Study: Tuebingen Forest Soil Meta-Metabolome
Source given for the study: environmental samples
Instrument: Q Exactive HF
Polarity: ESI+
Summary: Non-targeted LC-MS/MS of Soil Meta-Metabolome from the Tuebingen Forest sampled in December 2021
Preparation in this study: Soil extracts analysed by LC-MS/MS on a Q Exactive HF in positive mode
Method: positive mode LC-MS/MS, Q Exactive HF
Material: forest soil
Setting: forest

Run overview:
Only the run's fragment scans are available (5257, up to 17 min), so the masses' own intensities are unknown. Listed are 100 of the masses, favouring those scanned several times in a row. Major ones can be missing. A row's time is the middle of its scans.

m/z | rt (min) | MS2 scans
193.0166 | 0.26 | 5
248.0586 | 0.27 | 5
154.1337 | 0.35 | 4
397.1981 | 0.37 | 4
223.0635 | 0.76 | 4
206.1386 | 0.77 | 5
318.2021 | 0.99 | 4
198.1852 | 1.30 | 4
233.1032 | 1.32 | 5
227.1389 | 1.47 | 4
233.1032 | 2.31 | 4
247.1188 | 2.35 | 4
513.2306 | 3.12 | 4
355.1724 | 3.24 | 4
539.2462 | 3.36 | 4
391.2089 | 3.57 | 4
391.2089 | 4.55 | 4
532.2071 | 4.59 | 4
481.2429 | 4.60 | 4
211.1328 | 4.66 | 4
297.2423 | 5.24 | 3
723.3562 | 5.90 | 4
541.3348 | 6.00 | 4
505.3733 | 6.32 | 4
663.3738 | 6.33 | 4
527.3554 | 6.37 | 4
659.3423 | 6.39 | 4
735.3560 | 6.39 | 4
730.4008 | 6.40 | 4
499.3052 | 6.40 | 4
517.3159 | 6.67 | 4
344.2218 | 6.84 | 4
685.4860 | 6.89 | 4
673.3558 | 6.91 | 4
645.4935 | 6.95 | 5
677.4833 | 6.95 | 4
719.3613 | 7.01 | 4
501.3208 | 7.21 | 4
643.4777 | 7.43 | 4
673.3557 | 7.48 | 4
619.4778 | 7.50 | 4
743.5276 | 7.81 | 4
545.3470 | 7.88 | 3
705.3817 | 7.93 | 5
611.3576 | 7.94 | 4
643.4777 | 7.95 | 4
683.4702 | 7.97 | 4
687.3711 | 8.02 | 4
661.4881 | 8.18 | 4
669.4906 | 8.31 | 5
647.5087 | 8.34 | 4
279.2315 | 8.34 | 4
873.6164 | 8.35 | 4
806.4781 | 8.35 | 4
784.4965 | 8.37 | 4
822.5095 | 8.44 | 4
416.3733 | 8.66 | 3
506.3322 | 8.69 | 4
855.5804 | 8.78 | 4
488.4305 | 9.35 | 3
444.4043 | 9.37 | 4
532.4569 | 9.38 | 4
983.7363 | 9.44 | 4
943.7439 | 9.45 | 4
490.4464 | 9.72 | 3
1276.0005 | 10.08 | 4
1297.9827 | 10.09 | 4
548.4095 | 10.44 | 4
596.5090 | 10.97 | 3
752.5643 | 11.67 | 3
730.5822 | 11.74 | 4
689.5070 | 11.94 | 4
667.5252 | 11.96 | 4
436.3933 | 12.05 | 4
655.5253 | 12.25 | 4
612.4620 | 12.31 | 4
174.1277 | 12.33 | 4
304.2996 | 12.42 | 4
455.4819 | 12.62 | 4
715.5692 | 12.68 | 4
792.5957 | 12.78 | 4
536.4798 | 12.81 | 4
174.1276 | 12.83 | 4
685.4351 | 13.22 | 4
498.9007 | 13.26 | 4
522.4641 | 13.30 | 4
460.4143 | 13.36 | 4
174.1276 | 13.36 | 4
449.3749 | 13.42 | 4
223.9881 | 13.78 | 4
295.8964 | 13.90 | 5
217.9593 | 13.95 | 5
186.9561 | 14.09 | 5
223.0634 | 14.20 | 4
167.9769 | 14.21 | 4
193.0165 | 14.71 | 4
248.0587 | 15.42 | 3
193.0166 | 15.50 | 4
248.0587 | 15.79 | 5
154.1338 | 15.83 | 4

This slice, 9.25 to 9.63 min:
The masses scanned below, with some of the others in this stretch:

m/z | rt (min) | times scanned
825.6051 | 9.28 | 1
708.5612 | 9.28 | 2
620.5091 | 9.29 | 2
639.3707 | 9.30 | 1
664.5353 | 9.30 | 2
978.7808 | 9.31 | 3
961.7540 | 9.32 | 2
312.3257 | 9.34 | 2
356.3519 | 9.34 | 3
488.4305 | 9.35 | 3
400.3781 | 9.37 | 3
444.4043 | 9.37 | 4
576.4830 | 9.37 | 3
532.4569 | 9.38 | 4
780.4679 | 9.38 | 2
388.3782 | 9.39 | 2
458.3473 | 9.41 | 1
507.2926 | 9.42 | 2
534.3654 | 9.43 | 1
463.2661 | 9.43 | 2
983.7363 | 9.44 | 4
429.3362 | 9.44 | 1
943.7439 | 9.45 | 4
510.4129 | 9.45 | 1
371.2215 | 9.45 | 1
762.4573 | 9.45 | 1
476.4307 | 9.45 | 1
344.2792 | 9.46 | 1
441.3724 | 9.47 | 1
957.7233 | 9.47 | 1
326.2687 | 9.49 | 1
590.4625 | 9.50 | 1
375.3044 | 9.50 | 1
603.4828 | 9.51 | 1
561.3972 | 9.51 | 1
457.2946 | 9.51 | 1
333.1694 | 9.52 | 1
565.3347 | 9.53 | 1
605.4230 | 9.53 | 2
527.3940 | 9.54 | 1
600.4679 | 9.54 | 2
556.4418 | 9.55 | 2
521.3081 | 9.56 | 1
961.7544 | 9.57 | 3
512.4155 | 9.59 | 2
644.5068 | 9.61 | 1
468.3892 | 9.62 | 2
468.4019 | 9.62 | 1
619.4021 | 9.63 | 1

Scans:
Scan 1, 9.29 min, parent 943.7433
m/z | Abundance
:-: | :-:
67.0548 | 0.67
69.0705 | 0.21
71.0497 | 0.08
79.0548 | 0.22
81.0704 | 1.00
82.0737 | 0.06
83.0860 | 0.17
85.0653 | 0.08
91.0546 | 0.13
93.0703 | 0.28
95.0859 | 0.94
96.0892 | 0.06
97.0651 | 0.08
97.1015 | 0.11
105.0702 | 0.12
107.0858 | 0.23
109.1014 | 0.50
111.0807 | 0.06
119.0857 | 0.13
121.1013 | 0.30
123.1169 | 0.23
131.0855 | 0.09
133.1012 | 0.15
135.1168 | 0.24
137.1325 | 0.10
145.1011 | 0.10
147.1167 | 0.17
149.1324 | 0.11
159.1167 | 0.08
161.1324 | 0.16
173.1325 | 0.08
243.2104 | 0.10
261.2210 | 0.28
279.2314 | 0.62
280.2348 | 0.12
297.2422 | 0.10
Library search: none. Formula: undetermined. By mass alone: 173.1325 C13H17+, 161.1324 C12H17+, 149.1324 C11H17+, 137.1325 C10H17+, 119.0857 C9H11+, 111.0807 C7H11O+, 109.1014 C8H13+, 107.0858 C8H11+, 105.0702 C8H9+, 97.1015 C7H13+, 97.0651 C6H9O+, 95.0859 C7H11+, 93.0703 C7H9+, 91.0546 C7H7+, 85.0653 C5H9O+, 83.0860 C6H11+, 81.0704 C6H9+, 79.0548 C6H7+.

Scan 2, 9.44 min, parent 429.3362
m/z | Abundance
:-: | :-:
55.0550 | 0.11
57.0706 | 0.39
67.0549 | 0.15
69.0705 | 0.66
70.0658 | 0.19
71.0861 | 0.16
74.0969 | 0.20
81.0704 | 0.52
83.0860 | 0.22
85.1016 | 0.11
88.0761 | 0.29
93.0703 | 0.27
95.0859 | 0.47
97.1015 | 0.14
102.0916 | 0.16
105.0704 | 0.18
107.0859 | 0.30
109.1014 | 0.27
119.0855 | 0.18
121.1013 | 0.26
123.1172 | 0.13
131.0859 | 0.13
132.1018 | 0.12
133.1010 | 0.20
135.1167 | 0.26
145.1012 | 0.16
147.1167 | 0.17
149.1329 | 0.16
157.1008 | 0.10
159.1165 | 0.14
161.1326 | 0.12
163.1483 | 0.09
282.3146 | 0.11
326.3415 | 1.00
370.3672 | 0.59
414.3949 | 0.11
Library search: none. Formula: undetermined. By mass alone: 163.1483 C12H19+, 161.1326 C12H17+, 149.1329 C11H17+, 132.1018 C6H14NO2+, 119.0855 C9H11+, 109.1014 C8H13+, 107.0859 C8H11+, 105.0704 C8H9+, 102.0916 C5H12NO+, 97.1015 C7H13+, 95.0859 C7H11+, 93.0703 C7H9+, 88.0761 C4H10NO+, 85.1016 C6H13+, 83.0860 C6H11+, 81.0704 C6H9+, 74.0969 C4H12N+.

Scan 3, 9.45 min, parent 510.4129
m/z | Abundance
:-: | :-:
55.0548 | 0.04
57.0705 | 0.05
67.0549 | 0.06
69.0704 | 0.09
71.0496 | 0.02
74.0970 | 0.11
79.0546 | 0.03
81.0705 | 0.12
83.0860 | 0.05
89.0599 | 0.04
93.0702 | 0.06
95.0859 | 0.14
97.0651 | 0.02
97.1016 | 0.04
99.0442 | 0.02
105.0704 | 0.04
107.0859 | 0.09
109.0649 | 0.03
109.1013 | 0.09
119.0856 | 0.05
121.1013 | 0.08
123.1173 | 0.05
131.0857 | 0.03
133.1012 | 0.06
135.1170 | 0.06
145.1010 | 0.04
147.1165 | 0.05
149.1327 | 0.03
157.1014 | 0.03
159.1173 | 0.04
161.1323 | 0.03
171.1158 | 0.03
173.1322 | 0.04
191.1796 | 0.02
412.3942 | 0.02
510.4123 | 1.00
Ion C28H57NNaO5+, likely [M+Na]+ of C28H57NO5; structure open. This ion alone may not settle the call. Estimated probability 0.76.
Peak assignments:
  510.4123 C28H57NNaO5+ precursor
  191.1796 C14H23+
  173.1322 C13H17+
  161.1323 C12H17+
  157.1014 C12H13+
  149.1327 C11H17+
  119.0856 C9H11+
  109.1013 C8H13+
  109.0649 C7H9O+
  107.0859 C8H11+
  105.0704 C8H9+
  99.0442 C5H7O2+
  97.1016 C7H13+
  97.0651 C6H9O+
  95.0859 C7H11+
  93.0702 C7H9+
  83.0860 C6H11+
  81.0705 C6H9+
  79.0546 C6H7+
  74.0970 C4H12N+
  71.0496 C4H7O+
  69.0704 C5H9+
  67.0549 C5H7+
  57.0705 C4H9+
  55.0548 C4H7+

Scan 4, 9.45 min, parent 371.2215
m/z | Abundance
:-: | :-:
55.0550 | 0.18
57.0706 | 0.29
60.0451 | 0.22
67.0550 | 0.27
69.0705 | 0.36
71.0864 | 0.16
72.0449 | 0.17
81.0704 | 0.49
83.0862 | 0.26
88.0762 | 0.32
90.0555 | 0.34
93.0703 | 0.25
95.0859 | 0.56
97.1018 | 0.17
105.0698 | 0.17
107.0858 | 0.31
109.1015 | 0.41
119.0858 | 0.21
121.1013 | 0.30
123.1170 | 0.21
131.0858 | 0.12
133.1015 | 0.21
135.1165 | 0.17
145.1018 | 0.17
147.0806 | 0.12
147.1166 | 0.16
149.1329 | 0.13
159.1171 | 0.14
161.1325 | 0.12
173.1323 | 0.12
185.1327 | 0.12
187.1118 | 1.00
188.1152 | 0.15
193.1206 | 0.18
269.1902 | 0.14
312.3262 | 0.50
Best ion formula, uncertain: C23H31O4+. Estimated probability 0.88.
Peak assignments:
  269.1902 C19H25O+
  187.1118 C13H15O+
  185.1327 C14H17+
  173.1323 C13H17+
  161.1325 C12H17+
  149.1329 C11H17+
  147.0806 C10H11O+
  119.0858 C9H11+
  109.1015 C8H13+
  107.0858 C8H11+
  105.0698 C8H9+
  97.1018 C7H13+
  95.0859 C7H11+
  93.0703 C7H9+
  83.0862 C6H11+
  81.0704 C6H9+
  71.0864 C5H11+
  69.0705 C5H9+
  67.0550 C5H7+
  57.0706 C4H9+
  55.0550 C4H7+

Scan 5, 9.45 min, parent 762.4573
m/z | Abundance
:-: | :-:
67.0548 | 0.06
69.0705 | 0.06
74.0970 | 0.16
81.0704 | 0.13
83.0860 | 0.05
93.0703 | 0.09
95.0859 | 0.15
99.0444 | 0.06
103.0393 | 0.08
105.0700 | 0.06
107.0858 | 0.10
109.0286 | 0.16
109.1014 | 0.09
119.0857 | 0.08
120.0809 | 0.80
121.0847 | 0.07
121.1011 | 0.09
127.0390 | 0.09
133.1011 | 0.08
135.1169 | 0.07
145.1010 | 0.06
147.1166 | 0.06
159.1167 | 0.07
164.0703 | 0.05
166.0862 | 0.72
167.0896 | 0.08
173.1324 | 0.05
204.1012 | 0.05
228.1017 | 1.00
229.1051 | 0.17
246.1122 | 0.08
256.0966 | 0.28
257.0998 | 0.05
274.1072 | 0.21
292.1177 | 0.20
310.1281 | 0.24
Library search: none. Formula: undetermined. By mass alone: 127.0390 C6H7O3+, 120.0809 C8H10N+, 119.0857 C9H11+, 109.1014 C8H13+, 109.0286 C6H5O2+, 107.0858 C8H11+, 105.0700 C8H9+, 103.0393 C4H7O3+, 99.0444 C5H7O2+, 95.0859 C7H11+, 93.0703 C7H9+, 81.0704 C6H9+.

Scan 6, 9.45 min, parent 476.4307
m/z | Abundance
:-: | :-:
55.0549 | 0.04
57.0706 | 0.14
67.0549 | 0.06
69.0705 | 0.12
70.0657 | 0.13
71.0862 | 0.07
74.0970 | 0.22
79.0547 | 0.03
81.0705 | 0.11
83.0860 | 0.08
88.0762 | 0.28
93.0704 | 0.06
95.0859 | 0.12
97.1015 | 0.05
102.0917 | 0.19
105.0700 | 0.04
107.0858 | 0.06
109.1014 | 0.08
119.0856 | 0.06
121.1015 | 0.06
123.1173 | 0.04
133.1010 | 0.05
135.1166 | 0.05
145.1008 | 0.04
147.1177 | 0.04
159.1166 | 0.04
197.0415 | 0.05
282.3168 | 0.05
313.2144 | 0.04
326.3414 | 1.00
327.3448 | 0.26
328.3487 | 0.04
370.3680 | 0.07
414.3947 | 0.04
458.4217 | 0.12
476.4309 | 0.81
Best ion formula, uncertain: C27H58NO5+. Estimated probability 0.58.
Peak assignments:
  476.4309 C27H58NO5+ precursor
  458.4217 C27H56NO4+ (H2O lost)
  414.3947 C25H52NO3+ (C2H6O2 lost)
  370.3680 C23H48NO2+
  326.3414 C21H44NO+
  119.0856 C9H11+
  109.1014 C8H13+
  107.0858 C8H11+
  102.0917 C5H12NO+
  97.1015 C7H13+
  95.0859 C7H11+
  93.0704 C7H9+
  88.0762 C4H10NO+
  83.0860 C6H11+
  81.0705 C6H9+
  74.0970 C4H12N+
  71.0862 C5H11+
  70.0657 C4H8N+
  69.0705 C5H9+
  67.0549 C5H7+
  57.0706 C4H9+
  55.0549 C4H7+

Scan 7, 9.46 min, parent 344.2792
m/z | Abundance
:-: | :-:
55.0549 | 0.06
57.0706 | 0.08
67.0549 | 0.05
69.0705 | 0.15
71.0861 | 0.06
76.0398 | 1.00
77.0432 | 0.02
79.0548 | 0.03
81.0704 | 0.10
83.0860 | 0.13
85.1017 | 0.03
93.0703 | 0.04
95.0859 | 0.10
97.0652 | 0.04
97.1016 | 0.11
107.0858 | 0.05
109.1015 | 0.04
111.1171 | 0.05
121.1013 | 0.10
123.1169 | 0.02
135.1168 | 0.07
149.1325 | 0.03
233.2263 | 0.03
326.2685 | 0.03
Composition C19H38NO4+; not identified further. Estimated probability 1.00.
Peak assignments:
  111.1171 C8H15+
  109.1015 C8H13+
  107.0858 C8H11+
  97.1016 C7H13+
  95.0859 C7H11+
  93.0703 C7H9+
  83.0860 C6H11+
  81.0704 C6H9+
  76.0398 C2H6NO2+
  71.0861 C5H11+
  69.0705 C5H9+
  67.0549 C5H7+
  57.0706 C4H9+
  55.0549 C4H7+

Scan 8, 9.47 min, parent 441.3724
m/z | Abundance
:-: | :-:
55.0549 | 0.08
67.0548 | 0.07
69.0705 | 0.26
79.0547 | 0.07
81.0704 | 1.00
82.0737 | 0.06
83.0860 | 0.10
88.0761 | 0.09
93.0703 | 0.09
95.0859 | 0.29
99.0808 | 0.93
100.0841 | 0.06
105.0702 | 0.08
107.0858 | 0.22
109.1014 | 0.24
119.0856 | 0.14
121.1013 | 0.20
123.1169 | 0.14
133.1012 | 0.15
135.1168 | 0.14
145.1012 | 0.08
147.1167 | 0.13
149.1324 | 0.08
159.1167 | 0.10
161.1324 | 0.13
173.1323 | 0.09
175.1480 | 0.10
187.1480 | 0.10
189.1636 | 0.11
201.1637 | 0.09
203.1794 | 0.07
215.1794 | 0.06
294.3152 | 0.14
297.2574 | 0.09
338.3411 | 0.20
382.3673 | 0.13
Composition C30H49O2+; not identified further. Estimated probability 1.00.
Peak assignments:
  297.2574 C22H33+
  215.1794 C16H23+
  203.1794 C15H23+
  201.1637 C15H21+
  189.1636 C14H21+
  187.1480 C14H19+
  175.1480 C13H19+
  173.1323 C13H17+
  161.1324 C12H17+
  149.1324 C11H17+
  119.0856 C9H11+
  109.1014 C8H13+
  107.0858 C8H11+
  105.0702 C8H9+
  99.0808 C6H11O+
  95.0859 C7H11+
  93.0703 C7H9+
  83.0860 C6H11+
  81.0704 C6H9+
  79.0547 C6H7+
  69.0705 C5H9+
  67.0548 C5H7+
  55.0549 C4H7+

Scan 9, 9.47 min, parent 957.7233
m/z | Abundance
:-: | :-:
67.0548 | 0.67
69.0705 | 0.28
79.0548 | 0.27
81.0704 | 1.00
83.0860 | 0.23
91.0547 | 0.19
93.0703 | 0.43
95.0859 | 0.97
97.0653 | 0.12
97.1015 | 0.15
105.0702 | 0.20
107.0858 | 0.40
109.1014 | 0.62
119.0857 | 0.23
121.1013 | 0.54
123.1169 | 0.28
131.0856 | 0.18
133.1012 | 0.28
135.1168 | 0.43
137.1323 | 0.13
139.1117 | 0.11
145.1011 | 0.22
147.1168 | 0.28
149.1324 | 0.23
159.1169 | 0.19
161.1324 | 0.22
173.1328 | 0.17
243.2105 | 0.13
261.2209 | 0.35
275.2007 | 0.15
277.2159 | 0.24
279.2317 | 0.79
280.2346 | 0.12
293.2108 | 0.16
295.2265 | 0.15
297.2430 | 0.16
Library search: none. Formula: undetermined. By mass alone: 173.1328 C13H17+, 161.1324 C12H17+, 149.1324 C11H17+, 139.1117 C9H15O+, 137.1323 C10H17+, 119.0857 C9H11+, 109.1014 C8H13+, 107.0858 C8H11+, 105.0702 C8H9+, 97.1015 C7H13+, 97.0653 C6H9O+, 95.0859 C7H11+, 93.0703 C7H9+, 91.0547 C7H7+, 83.0860 C6H11+, 81.0704 C6H9+, 79.0548 C6H7+.

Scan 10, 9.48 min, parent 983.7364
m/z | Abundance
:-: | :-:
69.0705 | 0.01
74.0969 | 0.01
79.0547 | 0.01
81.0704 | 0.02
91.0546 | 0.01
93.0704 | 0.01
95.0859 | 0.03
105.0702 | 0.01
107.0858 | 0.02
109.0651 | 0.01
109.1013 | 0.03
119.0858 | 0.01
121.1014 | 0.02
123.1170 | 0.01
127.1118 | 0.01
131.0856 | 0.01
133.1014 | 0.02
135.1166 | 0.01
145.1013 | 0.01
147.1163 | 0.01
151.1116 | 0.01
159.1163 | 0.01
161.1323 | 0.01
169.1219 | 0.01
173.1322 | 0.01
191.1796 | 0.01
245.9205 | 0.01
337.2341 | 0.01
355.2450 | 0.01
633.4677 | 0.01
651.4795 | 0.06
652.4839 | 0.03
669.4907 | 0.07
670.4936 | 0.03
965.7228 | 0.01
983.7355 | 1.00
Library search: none. Formula: undetermined. By mass alone: 173.1322 C13H17+, 161.1323 C12H17+, 151.1116 C10H15O+, 127.1118 C8H15O+, 119.0858 C9H11+, 109.1013 C8H13+, 109.0651 C7H9O+, 107.0858 C8H11+, 105.0702 C8H9+, 95.0859 C7H11+, 93.0704 C7H9+, 91.0546 C7H7+, 81.0704 C6H9+, 79.0547 C6H7+, 74.0969 C4H12N+.

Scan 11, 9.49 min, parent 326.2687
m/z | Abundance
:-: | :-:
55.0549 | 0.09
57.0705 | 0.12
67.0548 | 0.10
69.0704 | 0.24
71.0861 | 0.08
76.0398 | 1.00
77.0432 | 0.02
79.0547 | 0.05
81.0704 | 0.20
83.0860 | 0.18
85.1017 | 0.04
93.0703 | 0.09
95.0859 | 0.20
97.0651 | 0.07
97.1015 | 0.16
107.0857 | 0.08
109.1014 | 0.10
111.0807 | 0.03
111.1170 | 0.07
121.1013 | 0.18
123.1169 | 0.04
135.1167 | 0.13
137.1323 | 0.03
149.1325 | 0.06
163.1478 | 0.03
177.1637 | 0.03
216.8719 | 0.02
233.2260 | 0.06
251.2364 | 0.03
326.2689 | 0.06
Likely the lipid FA 17:1 amide of glycine (C19H35NO3, [M+H]+). Estimated probability 0.76.
Peak assignments:
  326.2689 C19H36NO3+ precursor
  233.2260 C17H29+ (C2H7NO3 lost)
  149.1325 C11H17+
  111.1170 C8H15+
  109.1014 C8H13+
  107.0857 C8H11+
  97.1015 C7H13+
  97.0651 C6H9O+
  95.0859 C7H11+
  93.0703 C7H9+
  85.1017 C6H13+
  83.0860 C6H11+
  81.0704 C6H9+
  79.0547 C6H7+
  76.0398 C2H6NO2+
  71.0861 C5H11+
  69.0704 C5H9+
  67.0548 C5H7+
  57.0705 C4H9+
  55.0549 C4H7+

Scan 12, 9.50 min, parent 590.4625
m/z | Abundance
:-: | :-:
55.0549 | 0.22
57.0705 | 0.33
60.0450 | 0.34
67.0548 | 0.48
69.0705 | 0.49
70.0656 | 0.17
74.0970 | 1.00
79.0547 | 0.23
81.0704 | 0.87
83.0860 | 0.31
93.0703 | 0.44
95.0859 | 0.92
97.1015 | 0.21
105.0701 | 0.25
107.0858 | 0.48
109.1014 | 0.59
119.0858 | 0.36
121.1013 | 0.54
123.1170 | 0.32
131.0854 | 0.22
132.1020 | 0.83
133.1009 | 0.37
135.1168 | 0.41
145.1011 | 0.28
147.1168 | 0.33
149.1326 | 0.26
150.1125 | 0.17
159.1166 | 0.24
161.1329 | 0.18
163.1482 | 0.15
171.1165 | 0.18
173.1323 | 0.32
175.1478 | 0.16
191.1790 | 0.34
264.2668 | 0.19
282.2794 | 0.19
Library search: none. Formula: undetermined. By mass alone: 173.1323 C13H17+, 171.1165 C13H15+, 163.1482 C12H19+, 161.1329 C12H17+, 150.1125 C6H16NO3+, 149.1326 C11H17+, 132.1020 C6H14NO2+, 119.0858 C9H11+, 109.1014 C8H13+, 107.0858 C8H11+, 105.0701 C8H9+, 97.1015 C7H13+, 95.0859 C7H11+, 93.0703 C7H9+, 83.0860 C6H11+, 81.0704 C6H9+, 79.0547 C6H7+, 70.0656 C4H8N+.

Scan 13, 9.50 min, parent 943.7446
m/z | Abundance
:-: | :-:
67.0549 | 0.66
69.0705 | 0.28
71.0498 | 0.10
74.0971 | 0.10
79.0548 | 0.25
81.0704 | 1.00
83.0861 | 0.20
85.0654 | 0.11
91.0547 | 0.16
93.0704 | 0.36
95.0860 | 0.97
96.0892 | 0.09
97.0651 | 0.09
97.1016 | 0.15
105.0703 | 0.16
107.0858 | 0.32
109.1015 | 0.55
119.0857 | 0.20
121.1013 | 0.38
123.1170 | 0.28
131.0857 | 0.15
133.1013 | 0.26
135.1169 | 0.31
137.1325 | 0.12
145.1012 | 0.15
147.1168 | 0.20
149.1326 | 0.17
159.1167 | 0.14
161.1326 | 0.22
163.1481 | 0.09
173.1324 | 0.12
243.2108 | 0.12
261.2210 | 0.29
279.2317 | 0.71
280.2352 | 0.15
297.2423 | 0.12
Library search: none. Formula: undetermined. By mass alone: 173.1324 C13H17+, 163.1481 C12H19+, 161.1326 C12H17+, 149.1326 C11H17+, 137.1325 C10H17+, 119.0857 C9H11+, 109.1015 C8H13+, 107.0858 C8H11+, 105.0703 C8H9+, 97.1016 C7H13+, 97.0651 C6H9O+, 95.0860 C7H11+, 93.0704 C7H9+, 91.0547 C7H7+.

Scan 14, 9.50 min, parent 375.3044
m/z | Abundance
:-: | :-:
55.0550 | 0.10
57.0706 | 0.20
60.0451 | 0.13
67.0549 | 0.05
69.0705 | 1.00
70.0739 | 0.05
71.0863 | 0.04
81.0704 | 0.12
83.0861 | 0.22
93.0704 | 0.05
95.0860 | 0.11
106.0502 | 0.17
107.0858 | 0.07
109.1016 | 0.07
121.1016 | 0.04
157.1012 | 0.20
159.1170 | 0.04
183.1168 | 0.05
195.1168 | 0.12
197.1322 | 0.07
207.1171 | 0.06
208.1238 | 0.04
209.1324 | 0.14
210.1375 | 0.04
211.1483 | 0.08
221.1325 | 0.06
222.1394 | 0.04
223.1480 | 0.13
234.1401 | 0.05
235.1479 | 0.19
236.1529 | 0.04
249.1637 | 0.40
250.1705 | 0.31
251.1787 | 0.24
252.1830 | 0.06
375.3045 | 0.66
Composition C28H39+; not identified further. Estimated probability 1.00.
Peak assignments:
  375.3045 C28H39+ precursor
  251.1787 C19H23+
  249.1637 C19H21+
  235.1479 C18H19+
  223.1480 C17H19+
  221.1325 C17H17+
  211.1483 C16H19+
  209.1324 C16H17+
  207.1171 C16H15+
  197.1322 C15H17+
  195.1168 C15H15+
  183.1168 C14H15+
  157.1012 C12H13+
  109.1016 C8H13+
  107.0858 C8H11+
  95.0860 C7H11+
  93.0704 C7H9+
  83.0861 C6H11+
  81.0704 C6H9+
  71.0863 C5H11+
  69.0705 C5H9+
  67.0549 C5H7+
  57.0706 C4H9+
  55.0550 C4H7+

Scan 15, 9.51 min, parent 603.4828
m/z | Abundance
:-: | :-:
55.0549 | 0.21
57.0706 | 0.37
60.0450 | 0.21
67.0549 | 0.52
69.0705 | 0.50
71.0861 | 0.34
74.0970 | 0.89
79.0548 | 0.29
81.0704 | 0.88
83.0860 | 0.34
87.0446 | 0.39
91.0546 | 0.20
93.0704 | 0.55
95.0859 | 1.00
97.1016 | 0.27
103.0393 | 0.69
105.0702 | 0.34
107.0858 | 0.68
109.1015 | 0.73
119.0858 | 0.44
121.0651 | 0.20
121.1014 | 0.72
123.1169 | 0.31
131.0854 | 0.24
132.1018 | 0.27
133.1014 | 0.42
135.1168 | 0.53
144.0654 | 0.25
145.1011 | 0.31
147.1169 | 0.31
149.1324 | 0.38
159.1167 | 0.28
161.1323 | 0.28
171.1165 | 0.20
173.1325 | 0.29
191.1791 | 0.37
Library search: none. Formula: undetermined. By mass alone: 173.1325 C13H17+, 171.1165 C13H15+, 161.1323 C12H17+, 149.1324 C11H17+, 144.0654 C6H10NO3+, 132.1018 C6H14NO2+, 121.0651 C8H9O+, 119.0858 C9H11+, 109.1015 C8H13+, 107.0858 C8H11+, 105.0702 C8H9+, 103.0393 C4H7O3+, 97.1016 C7H13+, 95.0859 C7H11+, 93.0704 C7H9+, 91.0546 C7H7+, 87.0446 C4H7O2+, 83.0860 C6H11+.

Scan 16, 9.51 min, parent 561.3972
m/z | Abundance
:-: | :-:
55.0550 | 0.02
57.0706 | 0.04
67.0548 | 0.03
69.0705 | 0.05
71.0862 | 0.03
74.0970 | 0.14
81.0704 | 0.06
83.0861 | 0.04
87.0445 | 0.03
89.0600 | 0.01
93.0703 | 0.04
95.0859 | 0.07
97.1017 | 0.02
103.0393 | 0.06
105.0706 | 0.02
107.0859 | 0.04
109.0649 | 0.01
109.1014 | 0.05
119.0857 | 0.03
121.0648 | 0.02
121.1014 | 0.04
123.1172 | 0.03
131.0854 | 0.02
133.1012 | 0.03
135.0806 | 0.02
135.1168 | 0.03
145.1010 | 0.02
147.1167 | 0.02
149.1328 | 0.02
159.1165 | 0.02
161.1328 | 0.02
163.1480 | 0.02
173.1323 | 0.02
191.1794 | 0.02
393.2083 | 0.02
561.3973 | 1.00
Composition C28H58NaO9+; not identified further. This ion alone may not settle the call. Estimated probability 0.98.
Peak assignments:
  561.3973 C28H58NaO9+ precursor
  191.1794 C14H23+
  173.1323 C13H17+
  163.1480 C12H19+
  161.1328 C12H17+
  149.1328 C11H17+
  135.0806 C9H11O+
  121.0648 C8H9O+
  119.0857 C9H11+
  109.1014 C8H13+
  109.0649 C7H9O+
  107.0859 C8H11+
  105.0706 C8H9+
  103.0393 C4H7O3+
  97.1017 C7H13+
  95.0859 C7H11+
  93.0703 C7H9+
  89.0600 C4H9O2+
  87.0445 C4H7O2+
  83.0861 C6H11+
  81.0704 C6H9+
  71.0862 C5H11+
  69.0705 C5H9+
  67.0548 C5H7+
  57.0706 C4H9+
  55.0550 C4H7+

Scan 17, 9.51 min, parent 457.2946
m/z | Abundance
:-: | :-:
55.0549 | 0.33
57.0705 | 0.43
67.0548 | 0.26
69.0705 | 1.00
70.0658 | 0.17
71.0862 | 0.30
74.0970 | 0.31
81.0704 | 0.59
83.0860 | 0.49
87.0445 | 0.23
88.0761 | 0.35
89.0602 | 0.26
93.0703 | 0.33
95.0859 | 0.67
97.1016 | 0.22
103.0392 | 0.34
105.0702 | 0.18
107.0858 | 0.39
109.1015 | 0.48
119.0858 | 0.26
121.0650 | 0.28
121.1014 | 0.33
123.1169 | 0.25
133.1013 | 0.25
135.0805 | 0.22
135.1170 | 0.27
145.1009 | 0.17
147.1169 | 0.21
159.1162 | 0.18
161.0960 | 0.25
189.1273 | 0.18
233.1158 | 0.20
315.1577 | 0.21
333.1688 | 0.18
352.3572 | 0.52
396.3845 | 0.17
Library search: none. Formula: undetermined. By mass alone: 161.0960 C11H13O+, 135.0805 C9H11O+, 121.0650 C8H9O+, 119.0858 C9H11+, 109.1015 C8H13+, 107.0858 C8H11+, 105.0702 C8H9+, 103.0392 C4H7O3+, 97.1016 C7H13+, 95.0859 C7H11+, 93.0703 C7H9+, 89.0602 C4H9O2+, 88.0761 C4H10NO+, 87.0445 C4H7O2+, 83.0860 C6H11+, 81.0704 C6H9+.

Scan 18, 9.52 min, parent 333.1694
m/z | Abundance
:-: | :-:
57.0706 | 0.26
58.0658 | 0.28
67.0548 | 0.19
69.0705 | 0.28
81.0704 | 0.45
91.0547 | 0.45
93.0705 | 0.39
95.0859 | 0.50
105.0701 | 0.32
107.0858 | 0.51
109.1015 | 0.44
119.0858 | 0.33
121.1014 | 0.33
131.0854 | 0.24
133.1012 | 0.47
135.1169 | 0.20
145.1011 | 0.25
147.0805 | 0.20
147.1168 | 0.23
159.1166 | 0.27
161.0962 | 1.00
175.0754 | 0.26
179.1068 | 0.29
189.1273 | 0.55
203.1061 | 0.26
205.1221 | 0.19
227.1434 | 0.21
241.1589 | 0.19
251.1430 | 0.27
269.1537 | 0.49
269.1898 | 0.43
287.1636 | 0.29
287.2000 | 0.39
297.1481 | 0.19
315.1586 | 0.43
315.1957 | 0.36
Composition C19H25O5+; not identified further. Estimated probability 0.99.
Peak assignments:
  315.1586 C19H23O4+ (H2O lost)
  297.1481 C19H21O3+ (2 H2O lost)
  287.1636 C18H23O3+ (CH2O2 lost)
  269.1537 C18H21O2+ (CH2O2 + H2O lost)
  251.1430 C18H19O+
  241.1589 C17H21O+ (C2H4O4 lost)
  227.1434 C16H19O+
  205.1221 C13H17O2+
  203.1061 C13H15O2+
  189.1273 C13H17O+
  179.1068 C11H15O2+
  175.0754 C11H11O2+
  161.0962 C11H13O+
  147.0805 C10H11O+
  119.0858 C9H11+
  109.1015 C8H13+
  107.0858 C8H11+
  105.0701 C8H9+
  95.0859 C7H11+
  93.0705 C7H9+
  91.0547 C7H7+
  81.0704 C6H9+
  69.0705 C5H9+
  67.0548 C5H7+
  57.0706 C4H9+

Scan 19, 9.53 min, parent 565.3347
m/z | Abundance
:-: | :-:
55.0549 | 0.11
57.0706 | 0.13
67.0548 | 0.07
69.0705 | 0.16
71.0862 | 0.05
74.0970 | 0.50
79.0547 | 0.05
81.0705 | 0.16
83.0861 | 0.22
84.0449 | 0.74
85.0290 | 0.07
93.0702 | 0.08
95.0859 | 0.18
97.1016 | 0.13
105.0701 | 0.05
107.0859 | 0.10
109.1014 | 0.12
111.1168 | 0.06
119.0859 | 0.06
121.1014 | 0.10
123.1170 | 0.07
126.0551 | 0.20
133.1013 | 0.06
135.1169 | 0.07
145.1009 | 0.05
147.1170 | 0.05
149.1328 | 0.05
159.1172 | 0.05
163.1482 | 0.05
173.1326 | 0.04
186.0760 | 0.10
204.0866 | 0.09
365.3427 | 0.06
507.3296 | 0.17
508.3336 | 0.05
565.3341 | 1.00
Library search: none. Formula: undetermined. By mass alone: 173.1326 C13H17+, 163.1482 C12H19+, 149.1328 C11H17+, 126.0551 C6H8NO2+, 119.0859 C9H11+, 111.1168 C8H15+, 109.1014 C8H13+, 107.0859 C8H11+, 105.0701 C8H9+, 97.1016 C7H13+, 95.0859 C7H11+, 93.0702 C7H9+, 84.0449 C4H6NO+, 83.0861 C6H11+, 79.0547 C6H7+.

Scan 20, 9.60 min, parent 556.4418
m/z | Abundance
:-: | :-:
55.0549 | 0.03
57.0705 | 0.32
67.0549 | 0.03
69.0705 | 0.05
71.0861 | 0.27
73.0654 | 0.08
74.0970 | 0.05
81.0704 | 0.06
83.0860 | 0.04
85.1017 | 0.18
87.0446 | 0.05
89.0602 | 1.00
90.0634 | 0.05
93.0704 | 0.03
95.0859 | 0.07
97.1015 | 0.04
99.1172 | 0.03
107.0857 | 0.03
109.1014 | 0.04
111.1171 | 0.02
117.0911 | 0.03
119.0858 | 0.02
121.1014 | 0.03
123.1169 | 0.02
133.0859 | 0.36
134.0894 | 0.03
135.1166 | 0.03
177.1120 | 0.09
[M+NH4]+ of C28H58O9; probably Octaethylene glycol monododecyl ether, CCCCCCCCCCCCOCCOCCOCCOCCOCCOCCOCCOCCO or a near isomer. Estimated probability 0.73.
Peak assignments:
  177.1120 C8H17O4+
  109.1014 C8H13+
  97.1015 C7H13+
  95.0859 C7H11+
  89.0602 C4H9O2+
  87.0446 C4H7O2+
  85.1017 C6H13+
  83.0860 C6H11+
  81.0704 C6H9+
  73.0654 C4H9O+
  71.0861 C5H11+
  69.0705 C5H9+
  57.0705 C4H9+

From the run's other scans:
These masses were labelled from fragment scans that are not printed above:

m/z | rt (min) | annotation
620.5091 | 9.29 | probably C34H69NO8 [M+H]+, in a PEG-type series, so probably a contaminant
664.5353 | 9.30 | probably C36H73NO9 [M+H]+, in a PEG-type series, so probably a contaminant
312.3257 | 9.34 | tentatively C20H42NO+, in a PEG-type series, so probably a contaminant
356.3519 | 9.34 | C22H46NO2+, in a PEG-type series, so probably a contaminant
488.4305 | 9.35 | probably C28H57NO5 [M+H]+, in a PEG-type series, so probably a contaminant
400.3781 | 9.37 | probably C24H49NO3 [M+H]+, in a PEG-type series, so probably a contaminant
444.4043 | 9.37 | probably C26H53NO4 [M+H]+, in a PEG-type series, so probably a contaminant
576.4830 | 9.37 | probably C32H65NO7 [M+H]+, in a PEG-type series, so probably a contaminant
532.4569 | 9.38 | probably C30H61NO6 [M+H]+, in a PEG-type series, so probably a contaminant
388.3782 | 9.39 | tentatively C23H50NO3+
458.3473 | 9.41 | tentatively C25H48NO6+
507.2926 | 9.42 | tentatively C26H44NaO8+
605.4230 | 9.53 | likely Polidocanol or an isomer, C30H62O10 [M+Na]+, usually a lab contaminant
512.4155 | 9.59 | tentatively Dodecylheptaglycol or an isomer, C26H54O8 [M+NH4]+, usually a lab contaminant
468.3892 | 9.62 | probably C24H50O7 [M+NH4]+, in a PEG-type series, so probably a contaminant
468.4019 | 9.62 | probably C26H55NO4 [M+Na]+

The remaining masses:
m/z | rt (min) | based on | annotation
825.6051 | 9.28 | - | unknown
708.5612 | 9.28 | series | likely a PEG-type polymer or detergent, one of a series with steps of C2H4O
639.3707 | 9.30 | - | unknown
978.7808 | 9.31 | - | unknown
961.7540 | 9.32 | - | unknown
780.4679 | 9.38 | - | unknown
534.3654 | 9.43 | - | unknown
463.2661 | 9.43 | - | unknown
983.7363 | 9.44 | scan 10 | unknown
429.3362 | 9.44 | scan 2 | unknown
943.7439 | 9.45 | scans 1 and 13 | unknown
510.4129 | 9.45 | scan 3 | probably C28H57NO5 [M+Na]+
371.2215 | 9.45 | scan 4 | tentatively C23H31O4+
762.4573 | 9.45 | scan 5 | unknown
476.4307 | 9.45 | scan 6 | tentatively C27H58NO5+
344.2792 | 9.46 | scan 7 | C19H38NO4+
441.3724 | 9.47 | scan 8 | C30H49O2+
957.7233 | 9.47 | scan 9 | unknown
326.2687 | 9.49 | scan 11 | likely FA 17:1 amide of glycine, C19H35NO3 [M+H]+
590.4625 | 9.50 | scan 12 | unknown
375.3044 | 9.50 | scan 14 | C28H39+
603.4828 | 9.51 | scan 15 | unknown
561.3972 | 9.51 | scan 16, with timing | probably [M+Na]+ of the molecule that gives 556.4418 (likely Octaethylene glycol monododecyl ether or an isomer), usually a lab contaminant
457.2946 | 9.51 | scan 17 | unknown
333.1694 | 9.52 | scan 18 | C19H25O5+
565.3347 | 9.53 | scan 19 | unknown
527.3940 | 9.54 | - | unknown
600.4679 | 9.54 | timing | probably [M+NH4]+ of the molecule that gives 605.4230 (likely Polidocanol or an isomer), usually a lab contaminant
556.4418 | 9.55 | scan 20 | likely Octaethylene glycol monododecyl ether or an isomer, C28H58O9 [M+NH4]+, usually a lab contaminant
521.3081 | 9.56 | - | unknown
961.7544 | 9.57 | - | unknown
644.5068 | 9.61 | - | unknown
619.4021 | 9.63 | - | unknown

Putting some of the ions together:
- At 9.53 min, 2 masses probably come from one molecule, likely Polidocanol or an isomer (C30H62O10), usually a lab contaminant: 605.4230 [M+Na]+ and 600.4679 [M+NH4]+.
- At 9.55 min, 2 masses probably come from one molecule, likely Octaethylene glycol monododecyl ether or an isomer (C28H58O9), usually a lab contaminant: 556.4418 [M+NH4]+ and 561.3972 [M+Na]+.